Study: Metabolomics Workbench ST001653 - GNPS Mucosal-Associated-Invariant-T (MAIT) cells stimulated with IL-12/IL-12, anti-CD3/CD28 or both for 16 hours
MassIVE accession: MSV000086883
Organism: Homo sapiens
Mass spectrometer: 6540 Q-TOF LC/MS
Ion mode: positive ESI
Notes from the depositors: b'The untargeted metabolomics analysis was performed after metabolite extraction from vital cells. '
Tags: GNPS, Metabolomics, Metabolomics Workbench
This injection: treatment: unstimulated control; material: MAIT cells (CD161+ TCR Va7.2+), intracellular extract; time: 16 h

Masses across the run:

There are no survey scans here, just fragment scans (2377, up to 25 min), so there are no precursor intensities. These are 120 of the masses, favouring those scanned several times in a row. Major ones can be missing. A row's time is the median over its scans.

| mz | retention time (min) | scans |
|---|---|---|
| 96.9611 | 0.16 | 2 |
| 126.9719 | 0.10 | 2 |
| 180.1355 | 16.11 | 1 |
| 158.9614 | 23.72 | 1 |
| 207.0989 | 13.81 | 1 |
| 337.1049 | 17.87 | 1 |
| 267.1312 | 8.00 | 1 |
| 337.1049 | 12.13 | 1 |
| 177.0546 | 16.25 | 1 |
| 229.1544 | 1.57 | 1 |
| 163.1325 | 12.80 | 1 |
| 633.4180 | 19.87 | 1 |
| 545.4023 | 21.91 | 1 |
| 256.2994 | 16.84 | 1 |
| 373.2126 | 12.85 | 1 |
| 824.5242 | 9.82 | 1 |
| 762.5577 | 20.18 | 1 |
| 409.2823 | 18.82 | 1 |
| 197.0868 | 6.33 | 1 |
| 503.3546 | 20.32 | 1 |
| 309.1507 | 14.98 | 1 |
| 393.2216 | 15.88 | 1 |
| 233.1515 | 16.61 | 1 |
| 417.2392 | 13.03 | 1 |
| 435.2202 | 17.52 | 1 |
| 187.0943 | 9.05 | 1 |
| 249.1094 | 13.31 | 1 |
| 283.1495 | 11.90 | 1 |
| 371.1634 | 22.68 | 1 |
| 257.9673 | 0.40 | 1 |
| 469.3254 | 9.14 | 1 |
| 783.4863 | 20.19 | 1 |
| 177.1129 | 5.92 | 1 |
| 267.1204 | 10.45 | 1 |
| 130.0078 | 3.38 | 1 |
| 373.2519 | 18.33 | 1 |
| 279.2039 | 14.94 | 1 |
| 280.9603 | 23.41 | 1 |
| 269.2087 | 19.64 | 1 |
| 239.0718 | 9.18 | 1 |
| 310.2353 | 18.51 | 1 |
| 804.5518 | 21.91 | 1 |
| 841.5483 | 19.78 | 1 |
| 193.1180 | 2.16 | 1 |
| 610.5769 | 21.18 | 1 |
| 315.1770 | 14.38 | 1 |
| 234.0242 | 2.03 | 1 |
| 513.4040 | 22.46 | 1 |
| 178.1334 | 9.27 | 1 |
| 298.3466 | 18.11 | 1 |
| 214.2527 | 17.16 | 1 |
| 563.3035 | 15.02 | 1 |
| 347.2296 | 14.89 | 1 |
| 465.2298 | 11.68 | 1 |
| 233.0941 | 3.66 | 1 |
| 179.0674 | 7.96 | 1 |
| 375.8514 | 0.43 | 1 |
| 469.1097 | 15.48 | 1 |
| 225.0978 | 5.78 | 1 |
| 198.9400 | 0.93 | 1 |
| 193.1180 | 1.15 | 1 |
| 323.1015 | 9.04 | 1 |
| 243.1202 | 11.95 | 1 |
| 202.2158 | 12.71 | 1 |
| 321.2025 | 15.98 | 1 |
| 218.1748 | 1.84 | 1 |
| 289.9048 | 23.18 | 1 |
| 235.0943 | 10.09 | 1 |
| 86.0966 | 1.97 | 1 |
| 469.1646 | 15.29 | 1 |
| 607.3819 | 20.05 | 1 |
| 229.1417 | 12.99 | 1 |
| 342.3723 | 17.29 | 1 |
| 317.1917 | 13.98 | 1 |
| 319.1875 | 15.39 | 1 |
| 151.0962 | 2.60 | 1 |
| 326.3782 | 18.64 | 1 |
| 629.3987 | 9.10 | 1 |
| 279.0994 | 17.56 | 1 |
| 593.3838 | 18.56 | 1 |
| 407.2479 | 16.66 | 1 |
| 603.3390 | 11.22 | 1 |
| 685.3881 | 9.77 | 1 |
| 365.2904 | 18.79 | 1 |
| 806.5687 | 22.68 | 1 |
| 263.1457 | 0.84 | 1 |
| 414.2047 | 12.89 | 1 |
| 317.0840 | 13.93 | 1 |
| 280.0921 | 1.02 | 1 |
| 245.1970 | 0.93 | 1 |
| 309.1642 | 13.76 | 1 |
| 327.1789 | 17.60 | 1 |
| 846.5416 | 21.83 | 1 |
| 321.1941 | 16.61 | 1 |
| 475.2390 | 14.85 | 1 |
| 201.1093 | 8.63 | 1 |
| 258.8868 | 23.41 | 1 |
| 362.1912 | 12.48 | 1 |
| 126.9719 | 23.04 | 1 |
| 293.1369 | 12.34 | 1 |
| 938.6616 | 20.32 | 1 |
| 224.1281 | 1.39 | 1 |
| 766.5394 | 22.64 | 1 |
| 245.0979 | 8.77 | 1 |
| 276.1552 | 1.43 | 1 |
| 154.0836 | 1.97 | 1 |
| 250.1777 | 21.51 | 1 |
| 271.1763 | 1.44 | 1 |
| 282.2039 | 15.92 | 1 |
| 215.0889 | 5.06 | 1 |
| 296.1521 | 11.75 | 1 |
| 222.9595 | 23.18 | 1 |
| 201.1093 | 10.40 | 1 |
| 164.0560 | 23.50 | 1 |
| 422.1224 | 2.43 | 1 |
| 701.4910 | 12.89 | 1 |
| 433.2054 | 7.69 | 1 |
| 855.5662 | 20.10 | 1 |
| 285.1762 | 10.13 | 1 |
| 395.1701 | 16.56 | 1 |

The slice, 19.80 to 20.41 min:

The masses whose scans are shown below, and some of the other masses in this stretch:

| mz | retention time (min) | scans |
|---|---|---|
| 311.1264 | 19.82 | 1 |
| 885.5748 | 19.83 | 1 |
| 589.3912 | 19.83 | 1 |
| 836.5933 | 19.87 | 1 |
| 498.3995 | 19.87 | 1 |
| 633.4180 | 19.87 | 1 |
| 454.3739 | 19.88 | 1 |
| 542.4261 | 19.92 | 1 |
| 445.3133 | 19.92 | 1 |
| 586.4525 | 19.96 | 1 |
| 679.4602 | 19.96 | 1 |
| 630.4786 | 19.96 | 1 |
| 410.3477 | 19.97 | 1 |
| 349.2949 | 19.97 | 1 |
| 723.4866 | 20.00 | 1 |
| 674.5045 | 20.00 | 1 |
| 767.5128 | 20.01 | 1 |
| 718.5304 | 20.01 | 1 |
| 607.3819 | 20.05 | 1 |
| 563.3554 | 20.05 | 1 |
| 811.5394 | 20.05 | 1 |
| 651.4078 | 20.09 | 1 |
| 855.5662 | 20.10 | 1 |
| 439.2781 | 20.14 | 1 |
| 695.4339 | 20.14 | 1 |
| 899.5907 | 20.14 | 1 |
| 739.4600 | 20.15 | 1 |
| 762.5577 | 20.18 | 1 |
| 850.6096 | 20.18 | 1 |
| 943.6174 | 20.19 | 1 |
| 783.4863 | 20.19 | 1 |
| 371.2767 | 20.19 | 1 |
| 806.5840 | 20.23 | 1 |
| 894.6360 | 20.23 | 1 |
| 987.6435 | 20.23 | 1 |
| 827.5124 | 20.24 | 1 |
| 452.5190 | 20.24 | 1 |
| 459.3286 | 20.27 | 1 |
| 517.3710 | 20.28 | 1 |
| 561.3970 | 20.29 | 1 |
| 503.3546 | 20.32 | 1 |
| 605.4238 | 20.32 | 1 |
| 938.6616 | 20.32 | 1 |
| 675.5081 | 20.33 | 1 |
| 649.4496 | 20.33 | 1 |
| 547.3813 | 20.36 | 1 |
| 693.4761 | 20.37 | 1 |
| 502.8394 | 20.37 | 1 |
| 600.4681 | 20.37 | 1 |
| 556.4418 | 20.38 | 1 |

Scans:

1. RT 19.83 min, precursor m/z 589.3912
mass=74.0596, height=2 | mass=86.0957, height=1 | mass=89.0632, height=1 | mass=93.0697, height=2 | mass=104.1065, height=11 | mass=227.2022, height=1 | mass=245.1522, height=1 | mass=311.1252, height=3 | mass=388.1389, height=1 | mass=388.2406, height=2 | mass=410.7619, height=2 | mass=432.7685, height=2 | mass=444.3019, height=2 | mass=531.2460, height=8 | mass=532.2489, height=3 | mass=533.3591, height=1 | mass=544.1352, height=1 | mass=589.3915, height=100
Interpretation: By mass alone: 104.1065 C5H14NO+, 93.0697 C7H9+, 86.0957 C5H12N+, 74.0596 C3H8NO+. Possible markers: 104.1065 (choline).

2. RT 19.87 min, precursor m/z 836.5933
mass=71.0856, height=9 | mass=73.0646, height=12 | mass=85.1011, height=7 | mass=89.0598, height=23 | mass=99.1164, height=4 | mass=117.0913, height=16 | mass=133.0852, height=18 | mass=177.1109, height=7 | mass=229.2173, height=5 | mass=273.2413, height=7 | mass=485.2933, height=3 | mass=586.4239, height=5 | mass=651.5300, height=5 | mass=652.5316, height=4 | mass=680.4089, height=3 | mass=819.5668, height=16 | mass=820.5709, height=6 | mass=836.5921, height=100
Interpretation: Tentative composition C40H86NO16+. Estimated probability 0.74. Likely class: Organooxygen compounds.
Peaks:
  71.0856 C5H11+
  73.0646 C4H9O+
  85.1011 C6H13+
  89.0598 C4H9O2+
  99.1164 C7H15+
  117.0913 C6H13O2+
  133.0852 C6H13O3+
  229.2173 C14H29O2+
  273.2413 C16H33O3+
  652.5316 C35H74NO9+ (C5H12O7 lost)
  680.4089 C29H62NO16+ (C11H24 lost)
  819.5668 C40H83O16+ (NH3 lost)
  836.5921 C40H86NO16+ (precursor)

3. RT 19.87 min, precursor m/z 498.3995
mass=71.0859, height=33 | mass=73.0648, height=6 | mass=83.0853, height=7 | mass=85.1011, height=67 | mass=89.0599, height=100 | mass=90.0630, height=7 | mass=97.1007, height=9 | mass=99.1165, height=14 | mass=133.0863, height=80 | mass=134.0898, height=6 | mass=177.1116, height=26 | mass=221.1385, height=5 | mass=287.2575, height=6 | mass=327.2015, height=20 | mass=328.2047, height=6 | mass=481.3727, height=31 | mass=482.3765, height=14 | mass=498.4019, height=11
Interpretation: Tentatively CCCCCCCCCCCOCCOCCOCCOCCOCCOCCOCCO or a related isomer (C25H52O8, [M+NH4]+). Estimated probability 0.54. Likely class: Organooxygen compounds.
Peaks:
  71.0859 C5H11+
  73.0648 C4H9O+
  83.0853 C6H11+
  85.1011 C6H13+
  89.0599 C4H9O2+
  97.1007 C7H13+
  99.1165 C7H15+
  133.0863 C6H13O3+
  177.1116 C8H17O4+
  221.1385 C10H21O5+
  327.2015 C14H31O8+ (C11H25N lost)
  481.3727 C25H53O8+ (NH3 lost)
  498.4019 C25H56NO8+ (precursor)

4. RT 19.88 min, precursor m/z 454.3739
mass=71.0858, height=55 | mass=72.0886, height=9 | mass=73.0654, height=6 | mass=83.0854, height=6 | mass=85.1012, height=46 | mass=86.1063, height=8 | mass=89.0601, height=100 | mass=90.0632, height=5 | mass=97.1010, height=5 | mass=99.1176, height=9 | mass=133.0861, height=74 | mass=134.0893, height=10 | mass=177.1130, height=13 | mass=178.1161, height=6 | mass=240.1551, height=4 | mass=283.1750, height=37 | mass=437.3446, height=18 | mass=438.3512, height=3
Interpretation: Tentatively CCCCCCCCCCCOCCOCCOCCOCCOCCOCCO or a related isomer (C23H48O7, [M+NH4]+). Estimated probability 0.64. Likely class: Organooxygen compounds.
Peaks:
  71.0858 C5H11+
  73.0654 C4H9O+
  83.0854 C6H11+
  85.1012 C6H13+
  89.0601 C4H9O2+
  97.1010 C7H13+
  99.1176 C7H15+
  133.0861 C6H13O3+
  177.1130 C8H17O4+
  283.1750 C12H27O7+ (C11H25N lost)
  437.3446 C23H49O7+ (NH3 lost)

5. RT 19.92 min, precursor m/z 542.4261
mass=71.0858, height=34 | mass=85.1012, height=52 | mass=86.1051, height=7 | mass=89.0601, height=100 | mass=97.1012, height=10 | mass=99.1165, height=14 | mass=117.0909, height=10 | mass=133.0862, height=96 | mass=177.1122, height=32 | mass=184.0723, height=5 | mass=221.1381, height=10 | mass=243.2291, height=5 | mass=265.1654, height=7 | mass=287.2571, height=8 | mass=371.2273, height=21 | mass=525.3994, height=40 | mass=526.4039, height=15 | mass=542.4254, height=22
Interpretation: Tentatively CCCCCCCCCCCOCCOCCOCCOCCOCCOCCOCCOCCO or a related isomer (C27H56O9, [M+NH4]+). Estimated probability 0.57. Likely class: Organooxygen compounds.
Peaks:
  71.0858 C5H11+
  85.1012 C6H13+
  89.0601 C4H9O2+
  97.1012 C7H13+
  99.1165 C7H15+
  117.0909 C6H13O2+
  133.0862 C6H13O3+
  177.1122 C8H17O4+
  221.1381 C10H21O5+
  265.1654 C12H25O6+
  287.2571 C17H35O3+
  371.2273 C16H35O9+ (C11H25N lost)
  525.3994 C27H57O9+ (NH3 lost)
  542.4254 C27H60NO9+ (precursor)

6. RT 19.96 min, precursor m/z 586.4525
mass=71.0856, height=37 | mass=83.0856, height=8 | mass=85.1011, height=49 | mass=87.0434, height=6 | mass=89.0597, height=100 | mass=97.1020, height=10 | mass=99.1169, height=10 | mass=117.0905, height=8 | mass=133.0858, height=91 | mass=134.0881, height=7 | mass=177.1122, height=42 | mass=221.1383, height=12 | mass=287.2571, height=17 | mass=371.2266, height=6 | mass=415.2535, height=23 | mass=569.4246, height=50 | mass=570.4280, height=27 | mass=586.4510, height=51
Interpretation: Tentatively CCCCCCCCCCCOCCOCCOCCOCCOCCOCCOCCOCCOCCO or a related isomer (C29H60O10, [M+NH4]+). Estimated probability 0.60. Likely class: Organooxygen compounds.
Peaks:
  71.0856 C5H11+
  83.0856 C6H11+
  85.1011 C6H13+
  87.0434 C4H7O2+
  89.0597 C4H9O2+
  97.1020 C7H13+
  99.1169 C7H15+
  117.0905 C6H13O2+
  133.0858 C6H13O3+
  177.1122 C8H17O4+
  221.1383 C10H21O5+
  287.2571 C17H35O3+
  371.2266 C16H35O9+
  415.2535 C18H39O10+ (C11H25N lost)
  569.4246 C29H61O10+ (NH3 lost)
  586.4510 C29H64NO10+ (precursor)

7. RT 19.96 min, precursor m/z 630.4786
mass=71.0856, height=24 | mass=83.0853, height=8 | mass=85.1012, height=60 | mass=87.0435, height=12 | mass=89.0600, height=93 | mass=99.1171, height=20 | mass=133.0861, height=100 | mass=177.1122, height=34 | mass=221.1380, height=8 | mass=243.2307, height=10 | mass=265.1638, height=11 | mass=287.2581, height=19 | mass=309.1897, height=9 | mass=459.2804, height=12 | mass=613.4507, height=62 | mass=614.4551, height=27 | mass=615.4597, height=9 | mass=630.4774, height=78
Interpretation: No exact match. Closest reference: Polidocanol, CCCCCCCCCCCCOCCOCCOCCOCCOCCOCCOCCOCCOCCO ([M+NH4]+ 600.4681), shifted by +30.0106 (+CH2O). That gives C31H64O11 ([M+NH4]+). The formula is firmer than the structure.
Peaks:
  71.0856 C5H11+
  83.0853 C6H11+
  85.1012 C6H13+
  87.0435 C4H7O2+
  89.0600 C4H9O2+
  99.1171 C7H15+
  133.0861 C6H13O3+
  177.1122 C8H17O4+
  221.1380 C10H21O5+
  243.2307 C15H31O2+
  265.1638 C12H25O6+
  287.2581 C17H35O3+
  309.1897 C14H29O7+
  613.4507 C31H65O11+ (NH3 lost)
  630.4774 C31H68NO11+ (precursor)

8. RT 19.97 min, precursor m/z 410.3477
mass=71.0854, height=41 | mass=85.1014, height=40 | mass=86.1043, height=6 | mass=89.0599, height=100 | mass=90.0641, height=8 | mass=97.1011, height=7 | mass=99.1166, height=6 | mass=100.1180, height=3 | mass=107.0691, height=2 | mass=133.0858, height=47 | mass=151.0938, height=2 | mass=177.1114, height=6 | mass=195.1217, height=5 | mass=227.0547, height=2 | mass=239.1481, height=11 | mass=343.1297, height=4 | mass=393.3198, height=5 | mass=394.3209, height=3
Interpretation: Tentatively 2-[2-[2-[2-(2-undecoxyethoxy)ethoxy]ethoxy]ethoxy]ethanol, CCCCCCCCCCCOCCOCCOCCOCCOCCO or a related isomer (C21H44O6, [M+NH4]+). Estimated probability 0.55. Likely class: Organooxygen compounds.
Peaks:
  71.0854 C5H11+
  85.1014 C6H13+
  97.1011 C7H13+
  99.1166 C7H15+
  195.1217 C8H19O5+
  239.1481 C10H23O6+ (C11H25N lost)
  393.3198 C21H45O6+ (NH3 lost)

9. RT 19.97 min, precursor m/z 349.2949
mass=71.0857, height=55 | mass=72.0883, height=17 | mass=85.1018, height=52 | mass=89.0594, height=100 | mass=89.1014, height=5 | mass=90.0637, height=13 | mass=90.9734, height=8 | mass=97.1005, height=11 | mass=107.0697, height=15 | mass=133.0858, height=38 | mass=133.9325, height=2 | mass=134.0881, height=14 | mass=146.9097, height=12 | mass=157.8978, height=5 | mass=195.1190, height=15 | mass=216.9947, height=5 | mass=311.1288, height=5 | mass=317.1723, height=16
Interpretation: C19H41O5+; most likely C19H40O5 as [M+H]+. No structure assigned. A better scan would help confirm this. Estimated probability 0.84.
Ranked candidates for C19H40O5 [M+H]+:
  2-[2-[2-(2-undecoxyethoxy)ethoxy]ethoxy]ethanol, CCCCCCCCCCCOCCOCCOCCOCCO, p=37%
  2-[2-[2-[2-(3-methyldecoxy)ethoxy]ethoxy]ethoxy]ethanol, CCCCCCCC(C)CCOCCOCCOCCOCCO, p=5%
  2-[2-[2-[2-(7-ethylnonoxy)ethoxy]ethoxy]ethoxy]ethanol, CCC(CC)CCCCCCOCCOCCOCCOCCO, p=4%
  2-[2-[2-[2-(8-methyldecoxy)ethoxy]ethoxy]ethoxy]ethanol, CCC(C)CCCCCCCOCCOCCOCCOCCO, p=3%
  2-[2-[2-[2-(2-ethylnonoxy)ethoxy]ethoxy]ethoxy]ethanol, CCCCCCCC(CC)COCCOCCOCCOCCO, p=3%
  not listed, p=48%
Peaks:
  71.0857 C5H11+
  85.1018 C6H13+
  97.1005 C7H13+
  107.0697 C4H11O3+

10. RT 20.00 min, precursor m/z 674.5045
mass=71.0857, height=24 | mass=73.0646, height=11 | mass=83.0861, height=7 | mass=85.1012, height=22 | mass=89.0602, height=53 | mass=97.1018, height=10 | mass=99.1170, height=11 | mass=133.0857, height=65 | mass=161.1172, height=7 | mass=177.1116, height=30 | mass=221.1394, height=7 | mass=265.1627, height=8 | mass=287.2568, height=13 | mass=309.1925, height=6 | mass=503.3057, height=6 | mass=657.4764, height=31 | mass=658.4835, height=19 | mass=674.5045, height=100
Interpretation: Tentatively CCCCCCCCCCCOCCOCCOCCOCCOCCOCCOCCOCCOCCOCCOCCO or a related isomer (C33H68O12, [M+NH4]+). Estimated probability 0.58. Likely class: Organooxygen compounds.
Peaks:
  71.0857 C5H11+
  73.0646 C4H9O+
  83.0861 C6H11+
  85.1012 C6H13+
  89.0602 C4H9O2+
  97.1018 C7H13+
  99.1170 C7H15+
  133.0857 C6H13O3+
  161.1172 C8H17O3+
  177.1116 C8H17O4+
  221.1394 C10H21O5+
  287.2568 C17H35O3+
  503.3057 C22H47O12+ (C11H25N lost)
  657.4764 C33H69O12+ (NH3 lost)
  674.5045 C33H72NO12+ (precursor)

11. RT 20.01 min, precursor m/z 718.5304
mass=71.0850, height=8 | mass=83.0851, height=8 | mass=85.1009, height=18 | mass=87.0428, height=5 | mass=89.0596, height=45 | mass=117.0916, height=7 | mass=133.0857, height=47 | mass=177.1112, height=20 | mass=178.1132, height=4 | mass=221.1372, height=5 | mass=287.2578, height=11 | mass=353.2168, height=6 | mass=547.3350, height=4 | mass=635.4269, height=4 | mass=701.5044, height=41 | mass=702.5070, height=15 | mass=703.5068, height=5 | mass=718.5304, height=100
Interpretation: C35H76NO13+; most likely C35H72O13 as [M+NH4]+. No structure assigned. Estimated probability 0.94. Likely class: Organooxygen compounds.
Ranked candidates for C35H72O13 [M+NH4]+:
  CCCCCCCCCCCOCCOCCOCCOCCOCCOCCOCCOCCOCCOCCOCCOCCO, p=43%
  not listed, p=57%
Peaks:
  71.0850 C5H11+
  83.0851 C6H11+
  85.1009 C6H13+
  89.0596 C4H9O2+
  117.0916 C6H13O2+
  133.0857 C6H13O3+
  177.1112 C8H17O4+
  221.1372 C10H21O5+
  287.2578 C17H35O3+
  353.2168 C16H33O8+
  547.3350 C24H51O13+ (C11H25N lost)
  701.5044 C35H73O13+ (NH3 lost)
  718.5304 C35H76NO13+ (precursor)

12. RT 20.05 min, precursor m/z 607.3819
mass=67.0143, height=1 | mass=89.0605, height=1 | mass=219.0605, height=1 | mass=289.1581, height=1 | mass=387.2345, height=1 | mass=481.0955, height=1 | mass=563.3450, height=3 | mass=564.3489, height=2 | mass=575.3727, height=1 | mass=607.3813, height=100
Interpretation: Tentative composition C29H60KO10+. This ion alone may not settle the call.

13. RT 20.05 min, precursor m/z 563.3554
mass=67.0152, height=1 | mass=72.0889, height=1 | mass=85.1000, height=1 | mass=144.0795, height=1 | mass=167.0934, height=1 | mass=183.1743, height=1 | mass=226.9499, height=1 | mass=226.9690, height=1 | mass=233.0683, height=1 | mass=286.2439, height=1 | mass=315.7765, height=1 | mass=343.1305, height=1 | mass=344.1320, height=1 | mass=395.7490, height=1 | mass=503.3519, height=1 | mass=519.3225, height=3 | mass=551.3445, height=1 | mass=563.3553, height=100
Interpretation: Tentative composition C27H56KO9+. This ion alone may not settle the call.

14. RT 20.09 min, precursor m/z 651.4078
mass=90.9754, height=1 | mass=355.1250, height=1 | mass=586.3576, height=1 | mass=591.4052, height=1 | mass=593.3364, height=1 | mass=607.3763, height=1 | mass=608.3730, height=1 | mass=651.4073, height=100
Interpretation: Tentative composition C31H64KO11+. This ion alone may not settle the call.

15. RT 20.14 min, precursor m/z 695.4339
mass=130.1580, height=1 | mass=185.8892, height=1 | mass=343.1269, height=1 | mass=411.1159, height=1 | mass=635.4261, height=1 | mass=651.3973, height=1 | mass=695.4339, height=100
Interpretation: Tentative composition C33H68KO12+. This ion alone may not settle the call.

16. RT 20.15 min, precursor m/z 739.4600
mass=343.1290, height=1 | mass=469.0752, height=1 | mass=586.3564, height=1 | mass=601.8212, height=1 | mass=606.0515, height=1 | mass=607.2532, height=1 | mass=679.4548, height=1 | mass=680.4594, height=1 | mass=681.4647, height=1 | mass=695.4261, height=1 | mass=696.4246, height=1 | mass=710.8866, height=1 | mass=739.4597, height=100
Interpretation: Tentative composition C35H72KO13+. This ion alone may not settle the call.

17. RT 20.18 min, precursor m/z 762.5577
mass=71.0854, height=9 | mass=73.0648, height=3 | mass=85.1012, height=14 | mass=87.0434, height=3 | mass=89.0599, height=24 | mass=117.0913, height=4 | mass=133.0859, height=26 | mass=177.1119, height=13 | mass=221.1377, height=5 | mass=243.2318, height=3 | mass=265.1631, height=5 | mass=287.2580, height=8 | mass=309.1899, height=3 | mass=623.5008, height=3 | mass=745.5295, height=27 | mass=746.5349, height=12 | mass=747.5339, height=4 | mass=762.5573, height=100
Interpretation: C37H80NO14+; most likely C37H76O14 as [M+NH4]+. No structure assigned. Estimated probability 0.91. Likely class: Organooxygen compounds.
Ranked candidates for C37H76O14 [M+NH4]+:
  CCCCCCCCCCCOCCOCCOCCOCCOCCOCCOCCOCCOCCOCCOCCOCCOCCO, p=50%
  not listed, p=50%
Peaks:
  71.0854 C5H11+
  73.0648 C4H9O+
  85.1012 C6H13+
  87.0434 C4H7O2+
  89.0599 C4H9O2+
  117.0913 C6H13O2+
  133.0859 C6H13O3+
  177.1119 C8H17O4+
  221.1377 C10H21O5+
  243.2318 C15H31O2+
  265.1631 C12H25O6+
  287.2580 C17H35O3+
  309.1899 C14H29O7+
  745.5295 C37H77O14+ (NH3 lost)
  762.5573 C37H80NO14+ (precursor)

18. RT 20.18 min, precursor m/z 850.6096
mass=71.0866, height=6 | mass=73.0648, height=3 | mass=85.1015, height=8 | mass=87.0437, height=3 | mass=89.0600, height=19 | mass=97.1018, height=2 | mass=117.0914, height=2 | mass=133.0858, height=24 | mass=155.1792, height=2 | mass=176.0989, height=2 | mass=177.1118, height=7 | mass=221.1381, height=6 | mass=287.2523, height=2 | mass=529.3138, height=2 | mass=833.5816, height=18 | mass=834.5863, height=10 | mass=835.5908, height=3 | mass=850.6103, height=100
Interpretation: C41H88NO16+; most likely C41H84O16 as [M+NH4]+. No structure assigned. Estimated probability 0.74. Likely class: Organooxygen compounds.
Ranked candidates for C41H84O16 [M+NH4]+:
  CCCCCCCCCCCOCCOCCOCCOCCOCCOCCOCCOCCOCCOCCOCCOCCOCCOCCOCCO, p=20%
  not listed, p=80%
Peaks:
  73.0648 C4H9O+
  85.1015 C6H13+
  87.0437 C4H7O2+
  89.0600 C4H9O2+
  97.1018 C7H13+
  117.0914 C6H13O2+
  133.0858 C6H13O3+
  155.1792 C11H23+
  177.1118 C8H17O4+
  221.1381 C10H21O5+
  833.5816 C41H85O16+ (NH3 lost)
  850.6103 C41H88NO16+ (precursor)

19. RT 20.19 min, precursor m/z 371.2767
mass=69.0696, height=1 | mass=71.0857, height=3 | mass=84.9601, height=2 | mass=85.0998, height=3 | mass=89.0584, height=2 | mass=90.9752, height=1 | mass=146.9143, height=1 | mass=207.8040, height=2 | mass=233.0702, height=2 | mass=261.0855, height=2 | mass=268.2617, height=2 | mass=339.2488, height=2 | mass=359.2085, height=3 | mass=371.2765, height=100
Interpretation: Tentative composition C19H40NaO5+. This ion alone may not settle the call.

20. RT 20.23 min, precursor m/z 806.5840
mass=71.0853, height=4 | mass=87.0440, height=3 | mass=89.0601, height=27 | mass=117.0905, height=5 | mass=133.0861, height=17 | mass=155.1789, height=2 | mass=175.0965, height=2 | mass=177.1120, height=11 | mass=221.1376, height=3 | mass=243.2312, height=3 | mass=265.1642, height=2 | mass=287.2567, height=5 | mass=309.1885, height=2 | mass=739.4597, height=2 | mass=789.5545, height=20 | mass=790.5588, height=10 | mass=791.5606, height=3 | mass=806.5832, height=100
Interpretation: C39H84NO15+; most likely C39H80O15 as [M+NH4]+. No structure assigned. Estimated probability 0.93. Likely class: Organooxygen compounds.
Ranked candidates for C39H80O15 [M+NH4]+:
  CCCCCCCCCCCOCCOCCOCCOCCOCCOCCOCCOCCOCCOCCOCCOCCOCCOCCO, p=47%
  not listed, p=53%
Peaks:
  71.0853 C5H11+
  87.0440 C4H7O2+
  89.0601 C4H9O2+
  117.0905 C6H13O2+
  133.0861 C6H13O3+
  155.1789 C11H23+
  175.0965 C8H15O4+
  177.1120 C8H17O4+
  221.1376 C10H21O5+
  243.2312 C15H31O2+
  265.1642 C12H25O6+
  287.2567 C17H35O3+
  789.5545 C39H81O15+ (NH3 lost)
  806.5832 C39H84NO15+ (precursor)

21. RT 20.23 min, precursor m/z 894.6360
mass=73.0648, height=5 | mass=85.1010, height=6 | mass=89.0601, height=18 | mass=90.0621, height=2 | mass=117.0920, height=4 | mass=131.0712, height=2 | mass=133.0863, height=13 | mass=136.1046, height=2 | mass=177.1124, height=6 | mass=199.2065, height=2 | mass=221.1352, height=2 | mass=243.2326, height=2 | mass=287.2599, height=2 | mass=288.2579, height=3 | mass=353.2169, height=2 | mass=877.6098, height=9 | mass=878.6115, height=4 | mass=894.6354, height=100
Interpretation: Tentatively CCCCCCCCCCCOCCOCCOCCOCCOCCOCCOCCOCCOCCOCCOCCOCCOCCOCCOCCOCCO or a related isomer (C43H88O17, [M+NH4]+). Estimated probability 0.63. Likely class: Organooxygen compounds.
Peaks:
  73.0648 C4H9O+
  85.1010 C6H13+
  89.0601 C4H9O2+
  133.0863 C6H13O3+
  177.1124 C8H17O4+
  199.2065 C13H27O+
  243.2326 C15H31O2+
  287.2599 C20H33N+•
  353.2169 C16H33O8+
  877.6098 C43H89O17+ (NH3 lost)
  894.6354 C43H92NO17+ (precursor)

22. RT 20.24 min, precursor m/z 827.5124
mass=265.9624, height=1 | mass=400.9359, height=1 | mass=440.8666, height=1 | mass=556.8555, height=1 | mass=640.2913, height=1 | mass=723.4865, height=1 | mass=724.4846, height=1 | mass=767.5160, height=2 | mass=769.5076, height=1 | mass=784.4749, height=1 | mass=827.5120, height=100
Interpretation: Comes out with scan 20, and the two masses fit one molecule, C39H80O15, as [M+NH4]+ there and [M+K]+ here. The ion is then C39H80KO15+.

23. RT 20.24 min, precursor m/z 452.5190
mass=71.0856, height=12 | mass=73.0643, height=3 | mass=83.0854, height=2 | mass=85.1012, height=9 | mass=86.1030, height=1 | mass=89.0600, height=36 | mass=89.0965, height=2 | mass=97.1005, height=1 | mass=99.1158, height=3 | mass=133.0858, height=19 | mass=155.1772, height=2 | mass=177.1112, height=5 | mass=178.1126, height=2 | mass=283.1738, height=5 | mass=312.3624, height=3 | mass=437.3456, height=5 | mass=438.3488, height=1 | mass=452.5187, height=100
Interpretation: Tentative composition C31H66N+.

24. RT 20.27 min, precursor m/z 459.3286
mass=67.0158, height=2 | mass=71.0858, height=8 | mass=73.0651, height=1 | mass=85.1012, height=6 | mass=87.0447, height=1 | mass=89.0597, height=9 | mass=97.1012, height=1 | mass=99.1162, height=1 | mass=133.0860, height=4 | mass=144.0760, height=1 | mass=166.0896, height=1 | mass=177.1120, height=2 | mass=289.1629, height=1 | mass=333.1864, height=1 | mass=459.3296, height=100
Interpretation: Tentatively CCCCCCCCCCCOCCOCCOCCOCCOCCOCCO or a related isomer (C23H48O7, [M+Na]+). Estimated probability 0.50.
Ranked candidates for C23H48O7 [M+Na]+:
  CCCCCCCCCCCOCCOCCOCCOCCOCCOCCO, p=39%
  not listed, p=61%
Peaks:
  67.0158 C2H4NaO+
  71.0858 C5H11+
  73.0651 C4H9O+
  85.1012 C6H13+
  87.0447 C4H7O2+
  89.0597 C4H9O2+
  97.1012 C7H13+
  99.1162 C7H15+
  133.0860 C6H13O3+
  177.1120 C8H17O4+
  289.1629 C12H26NaO6+ (C11H22O lost)
  333.1864 C14H30NaO7+ (C9H18 lost)
  459.3296 C23H48NaO7+ (precursor)

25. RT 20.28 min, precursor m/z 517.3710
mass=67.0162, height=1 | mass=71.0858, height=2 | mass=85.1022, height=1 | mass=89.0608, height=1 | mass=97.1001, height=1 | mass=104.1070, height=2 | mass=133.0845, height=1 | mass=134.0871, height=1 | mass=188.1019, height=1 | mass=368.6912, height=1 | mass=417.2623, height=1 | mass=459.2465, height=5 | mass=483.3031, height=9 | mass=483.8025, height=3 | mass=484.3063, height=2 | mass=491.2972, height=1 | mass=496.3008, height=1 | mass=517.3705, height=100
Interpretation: Tentative composition C26H54NaO8+. This ion alone may not settle the call.

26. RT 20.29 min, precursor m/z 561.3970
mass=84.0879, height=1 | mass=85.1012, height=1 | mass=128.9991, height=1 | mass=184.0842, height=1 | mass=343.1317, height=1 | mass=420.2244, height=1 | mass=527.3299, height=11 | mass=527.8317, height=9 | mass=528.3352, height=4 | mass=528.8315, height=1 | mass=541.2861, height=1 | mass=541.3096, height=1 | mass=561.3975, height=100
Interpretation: Tentative composition C28H58NaO9+. This ion alone may not settle the call.

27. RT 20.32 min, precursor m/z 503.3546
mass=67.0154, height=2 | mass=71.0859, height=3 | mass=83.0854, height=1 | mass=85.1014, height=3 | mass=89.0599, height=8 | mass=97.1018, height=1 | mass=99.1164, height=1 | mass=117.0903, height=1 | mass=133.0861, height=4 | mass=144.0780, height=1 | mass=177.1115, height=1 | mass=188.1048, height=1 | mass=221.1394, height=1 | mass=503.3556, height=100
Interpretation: Tentative composition C25H52NaO8+. This ion alone may not settle the call. Estimated probability 0.62.
Peaks:
  67.0154 C2H4NaO+
  71.0859 C5H11+
  83.0854 C6H11+
  85.1014 C6H13+
  89.0599 C4H9O2+
  97.1018 C7H13+
  99.1164 C7H15+
  117.0903 C6H13O2+
  133.0861 C6H13O3+
  177.1115 C8H17O4+
  221.1394 C10H21O5+
  503.3556 C25H52NaO8+ (precursor)

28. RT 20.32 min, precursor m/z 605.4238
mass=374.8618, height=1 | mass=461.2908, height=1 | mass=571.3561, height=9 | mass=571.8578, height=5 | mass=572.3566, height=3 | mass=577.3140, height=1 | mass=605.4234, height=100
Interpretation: Tentative composition C30H62NaO10+. This ion alone may not settle the call.

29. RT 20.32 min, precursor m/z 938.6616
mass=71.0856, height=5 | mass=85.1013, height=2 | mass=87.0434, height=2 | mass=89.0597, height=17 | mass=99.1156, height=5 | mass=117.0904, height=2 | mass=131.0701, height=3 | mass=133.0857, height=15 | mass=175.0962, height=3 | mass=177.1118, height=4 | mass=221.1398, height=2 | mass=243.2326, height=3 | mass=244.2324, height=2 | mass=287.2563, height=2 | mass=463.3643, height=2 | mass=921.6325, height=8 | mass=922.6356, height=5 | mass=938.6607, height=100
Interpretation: Tentative composition C45H96NO18+. Estimated probability 0.64. Likely class: Organooxygen compounds.
Peaks:
  71.0856 C5H11+
  85.1013 C6H13+
  87.0434 C4H7O2+
  89.0597 C4H9O2+
  117.0904 C6H13O2+
  131.0701 C6H11O3+
  133.0857 C6H13O3+
  175.0962 C8H15O4+
  177.1118 C8H17O4+
  221.1398 C13H19NO2+•
  243.2326 C15H31O2+
  287.2563 C17H35O3+
  463.3643 C25H51O7+
  921.6325 C45H93O18+ (NH3 lost)
  922.6356 C44H92NO18+ (CH4 lost)
  938.6607 C45H96NO18+ (precursor)

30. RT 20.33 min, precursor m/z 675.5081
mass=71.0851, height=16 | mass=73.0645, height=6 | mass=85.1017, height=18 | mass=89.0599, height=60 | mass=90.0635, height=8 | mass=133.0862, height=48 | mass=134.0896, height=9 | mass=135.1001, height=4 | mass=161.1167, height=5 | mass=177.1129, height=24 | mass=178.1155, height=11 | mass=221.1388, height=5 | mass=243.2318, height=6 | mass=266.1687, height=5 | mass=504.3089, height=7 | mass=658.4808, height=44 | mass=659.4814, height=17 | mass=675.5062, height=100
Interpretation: C33H72NO12+; most likely C33H68O12 as [M+NH4]+. No structure assigned. Estimated probability 0.86. Likely class: Organooxygen compounds. The selected precursor is its M+1 isotope peak.

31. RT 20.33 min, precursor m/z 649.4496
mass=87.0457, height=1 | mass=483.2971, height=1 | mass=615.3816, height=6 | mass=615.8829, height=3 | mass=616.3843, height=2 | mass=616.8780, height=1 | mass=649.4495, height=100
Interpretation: Tentative composition C32H66NaO11+. This ion alone may not settle the call.

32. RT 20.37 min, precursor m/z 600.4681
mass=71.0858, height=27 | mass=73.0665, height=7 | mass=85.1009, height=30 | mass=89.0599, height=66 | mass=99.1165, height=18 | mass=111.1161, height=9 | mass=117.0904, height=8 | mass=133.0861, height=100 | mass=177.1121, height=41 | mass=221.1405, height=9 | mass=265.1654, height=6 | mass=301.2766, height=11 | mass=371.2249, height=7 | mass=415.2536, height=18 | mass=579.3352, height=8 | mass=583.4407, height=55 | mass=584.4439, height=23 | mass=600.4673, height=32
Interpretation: C30H62O10, [M+NH4]+: Polidocanol or an isomer (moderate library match). CCCCCCCCCCCCOCCOCCOCCOCCOCCOCCOCCOCCOCCO The spectrum does not place double bonds or branches. (Organooxygen compounds).
Peaks:
  71.0858 C5H11+
  85.1009 C6H13+
  89.0599 C4H9O2+
  99.1165 C7H15+
  111.1161 C8H15+
  117.0904 C6H13O2+
  133.0861 C6H13O3+
  177.1121 C8H17O4+
  265.1654 C12H25O6+
  301.2766 C21H35N+•
  415.2536 C18H39O10+ (C12H27N lost)
  583.4407 C30H63O10+ (NH3 lost)
  600.4673 C30H66NO10+ (precursor)

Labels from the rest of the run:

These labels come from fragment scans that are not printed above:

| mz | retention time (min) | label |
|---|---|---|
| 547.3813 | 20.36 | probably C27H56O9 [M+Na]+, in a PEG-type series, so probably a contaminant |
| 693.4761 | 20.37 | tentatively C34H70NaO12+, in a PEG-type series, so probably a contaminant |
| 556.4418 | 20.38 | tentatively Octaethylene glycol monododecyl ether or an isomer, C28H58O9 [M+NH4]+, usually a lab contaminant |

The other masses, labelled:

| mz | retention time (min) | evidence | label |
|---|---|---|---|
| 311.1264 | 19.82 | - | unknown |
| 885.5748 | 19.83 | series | likely an ethoxylated polymer, one of a series with steps of C2H4O |
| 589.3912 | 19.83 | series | likely an ethoxylated polymer, one of a series with steps of C2H4O |
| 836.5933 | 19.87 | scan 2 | tentatively C40H86NO16+ |
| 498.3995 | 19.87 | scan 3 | tentatively CCCCCCCCCCCOCCOCCOCCOCCOCCOCCOCCO or an isomer, C25H52O8 [M+NH4]+, usually a lab contaminant |
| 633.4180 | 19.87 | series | likely an ethoxylated polymer, one of a series with steps of C2H4O |
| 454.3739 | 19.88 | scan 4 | tentatively CCCCCCCCCCCOCCOCCOCCOCCOCCOCCO or an isomer, C23H48O7 [M+NH4]+, usually a lab contaminant |
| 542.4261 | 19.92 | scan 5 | tentatively CCCCCCCCCCCOCCOCCOCCOCCOCCOCCOCCOCCO or an isomer, C27H56O9 [M+NH4]+, usually a lab contaminant |
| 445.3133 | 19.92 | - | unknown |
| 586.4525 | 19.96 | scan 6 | tentatively CCCCCCCCCCCOCCOCCOCCOCCOCCOCCOCCOCCOCCO or an isomer, C29H60O10 [M+NH4]+, usually a lab contaminant |
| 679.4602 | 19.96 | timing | probably [M+Na]+ of the molecule that gives 674.5045 (C33H68O12), usually a lab contaminant |
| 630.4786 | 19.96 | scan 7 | probably C31H64O11 [M+NH4]+, in a PEG-type series, so probably a contaminant |
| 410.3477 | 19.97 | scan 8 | tentatively 2-[2-[2-[2-(2-undecoxyethoxy)ethoxy]ethoxy]ethoxy]ethanol or an isomer, C21H44O6 [M+NH4]+, usually a lab contaminant |
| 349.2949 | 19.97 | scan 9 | probably C19H40O5 [M+H]+ |
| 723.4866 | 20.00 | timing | probably [M+Na]+ of the molecule that gives 718.5304 (C35H72O13), in a PEG-type series, so probably a contaminant |
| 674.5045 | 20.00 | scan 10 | tentatively CCCCCCCCCCCOCCOCCOCCOCCOCCOCCOCCOCCOCCOCCOCCO or an isomer, C33H68O12 [M+NH4]+, usually a lab contaminant |
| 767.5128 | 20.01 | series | likely an ethoxylated polymer, one of a series with steps of C2H4O |
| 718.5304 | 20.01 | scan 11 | probably C35H72O13 [M+NH4]+, in a PEG-type series, so probably a contaminant |
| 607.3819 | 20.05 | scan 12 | tentatively C29H60KO10+, in a PEG-type series, so probably a contaminant |
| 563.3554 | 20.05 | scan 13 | tentatively C27H56KO9+, in a PEG-type series, so probably a contaminant |
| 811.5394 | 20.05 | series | likely an ethoxylated polymer, one of a series with steps of C2H4O |
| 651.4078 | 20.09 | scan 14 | tentatively C31H64KO11+, in a PEG-type series, so probably a contaminant |
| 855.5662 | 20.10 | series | likely an ethoxylated polymer, one of a series with steps of C2H4O |
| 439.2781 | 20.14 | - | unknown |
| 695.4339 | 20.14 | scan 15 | tentatively C33H68KO12+, in a PEG-type series, so probably a contaminant |
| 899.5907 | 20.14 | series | likely an ethoxylated polymer, one of a series with steps of C2H4O |
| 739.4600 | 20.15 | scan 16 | tentatively C35H72KO13+, in a PEG-type series, so probably a contaminant |
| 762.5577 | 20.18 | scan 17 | probably C37H76O14 [M+NH4]+, in a PEG-type series, so probably a contaminant |
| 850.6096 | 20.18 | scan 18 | probably C41H84O16 [M+NH4]+, in a PEG-type series, so probably a contaminant |
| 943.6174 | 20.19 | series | likely an ethoxylated polymer, one of a series with steps of C2H4O |
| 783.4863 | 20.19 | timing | probably [M+K]+ of the molecule that gives 762.5577 (C37H76O14), in a PEG-type series, so probably a contaminant |
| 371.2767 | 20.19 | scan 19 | tentatively C19H40NaO5+ |
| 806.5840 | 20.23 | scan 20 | probably C39H80O15 [M+NH4]+, in a PEG-type series, so probably a contaminant |
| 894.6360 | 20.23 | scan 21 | tentatively CCCCCCCCCCCOCCOCCOCCOCCOCCOCCOCCOCCOCCOCCOCCOCCOCCOCCOCCOCCO or an isomer, C43H88O17 [M+NH4]+, usually a lab contaminant |
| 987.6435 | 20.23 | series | likely an ethoxylated polymer, one of a series with steps of C2H4O |
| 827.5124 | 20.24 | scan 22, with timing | probably [M+K]+ of the molecule that gives 806.5840 (C39H80O15), in a PEG-type series, so probably a contaminant |
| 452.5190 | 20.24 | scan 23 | tentatively C31H66N+ |
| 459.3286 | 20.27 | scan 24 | tentatively CCCCCCCCCCCOCCOCCOCCOCCOCCOCCO or an isomer, C23H48O7 [M+Na]+, usually a lab contaminant |
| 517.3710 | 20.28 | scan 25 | tentatively C26H54NaO8+, in a PEG-type series, so probably a contaminant |
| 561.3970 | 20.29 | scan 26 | tentatively C28H58NaO9+, in a PEG-type series, so probably a contaminant |
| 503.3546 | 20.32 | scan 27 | tentatively C25H52NaO8+, in a PEG-type series, so probably a contaminant |
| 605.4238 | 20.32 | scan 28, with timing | probably [M+Na]+ of the molecule that gives 600.4681 (tentatively Polidocanol or an isomer), usually a lab contaminant |
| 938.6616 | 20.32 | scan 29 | tentatively C45H96NO18+, in a PEG-type series, so probably a contaminant |
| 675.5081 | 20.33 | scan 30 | perhaps an isotope peak of C33H72NO12+ |
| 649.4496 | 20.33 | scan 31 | tentatively C32H66NaO11+, in a PEG-type series, so probably a contaminant |
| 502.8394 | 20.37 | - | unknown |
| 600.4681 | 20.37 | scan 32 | tentatively Polidocanol or an isomer, C30H62O10 [M+NH4]+, usually a lab contaminant |

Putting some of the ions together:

- At 20.00 min, 2 masses probably come from one molecule, tentatively CCCCCCCCCCCOCCOCCOCCOCCOCCOCCOCCOCCOCCOCCOCCO or an isomer (C33H68O12), usually a lab contaminant: 674.5045 [M+NH4]+ and 679.4602 [M+Na]+.
- At 20.01 min, 2 masses probably come from one molecule, C35H72O13, in a PEG-type series, so probably a contaminant: 718.5304 [M+NH4]+ and 723.4866 [M+Na]+.
- At 20.18 min, 2 masses probably come from one molecule, C37H76O14, in a PEG-type series, so probably a contaminant: 762.5577 [M+NH4]+ and 783.4863 [M+K]+.
- At 20.23 min, 2 masses probably come from one molecule, C39H80O15, in a PEG-type series, so probably a contaminant: 806.5840 [M+NH4]+ and 827.5124 [M+K]+.
- At 20.37 min, 2 masses probably come from one molecule, tentatively Polidocanol or an isomer (C30H62O10), usually a lab contaminant: 600.4681 [M+NH4]+ and 605.4238 [M+Na]+.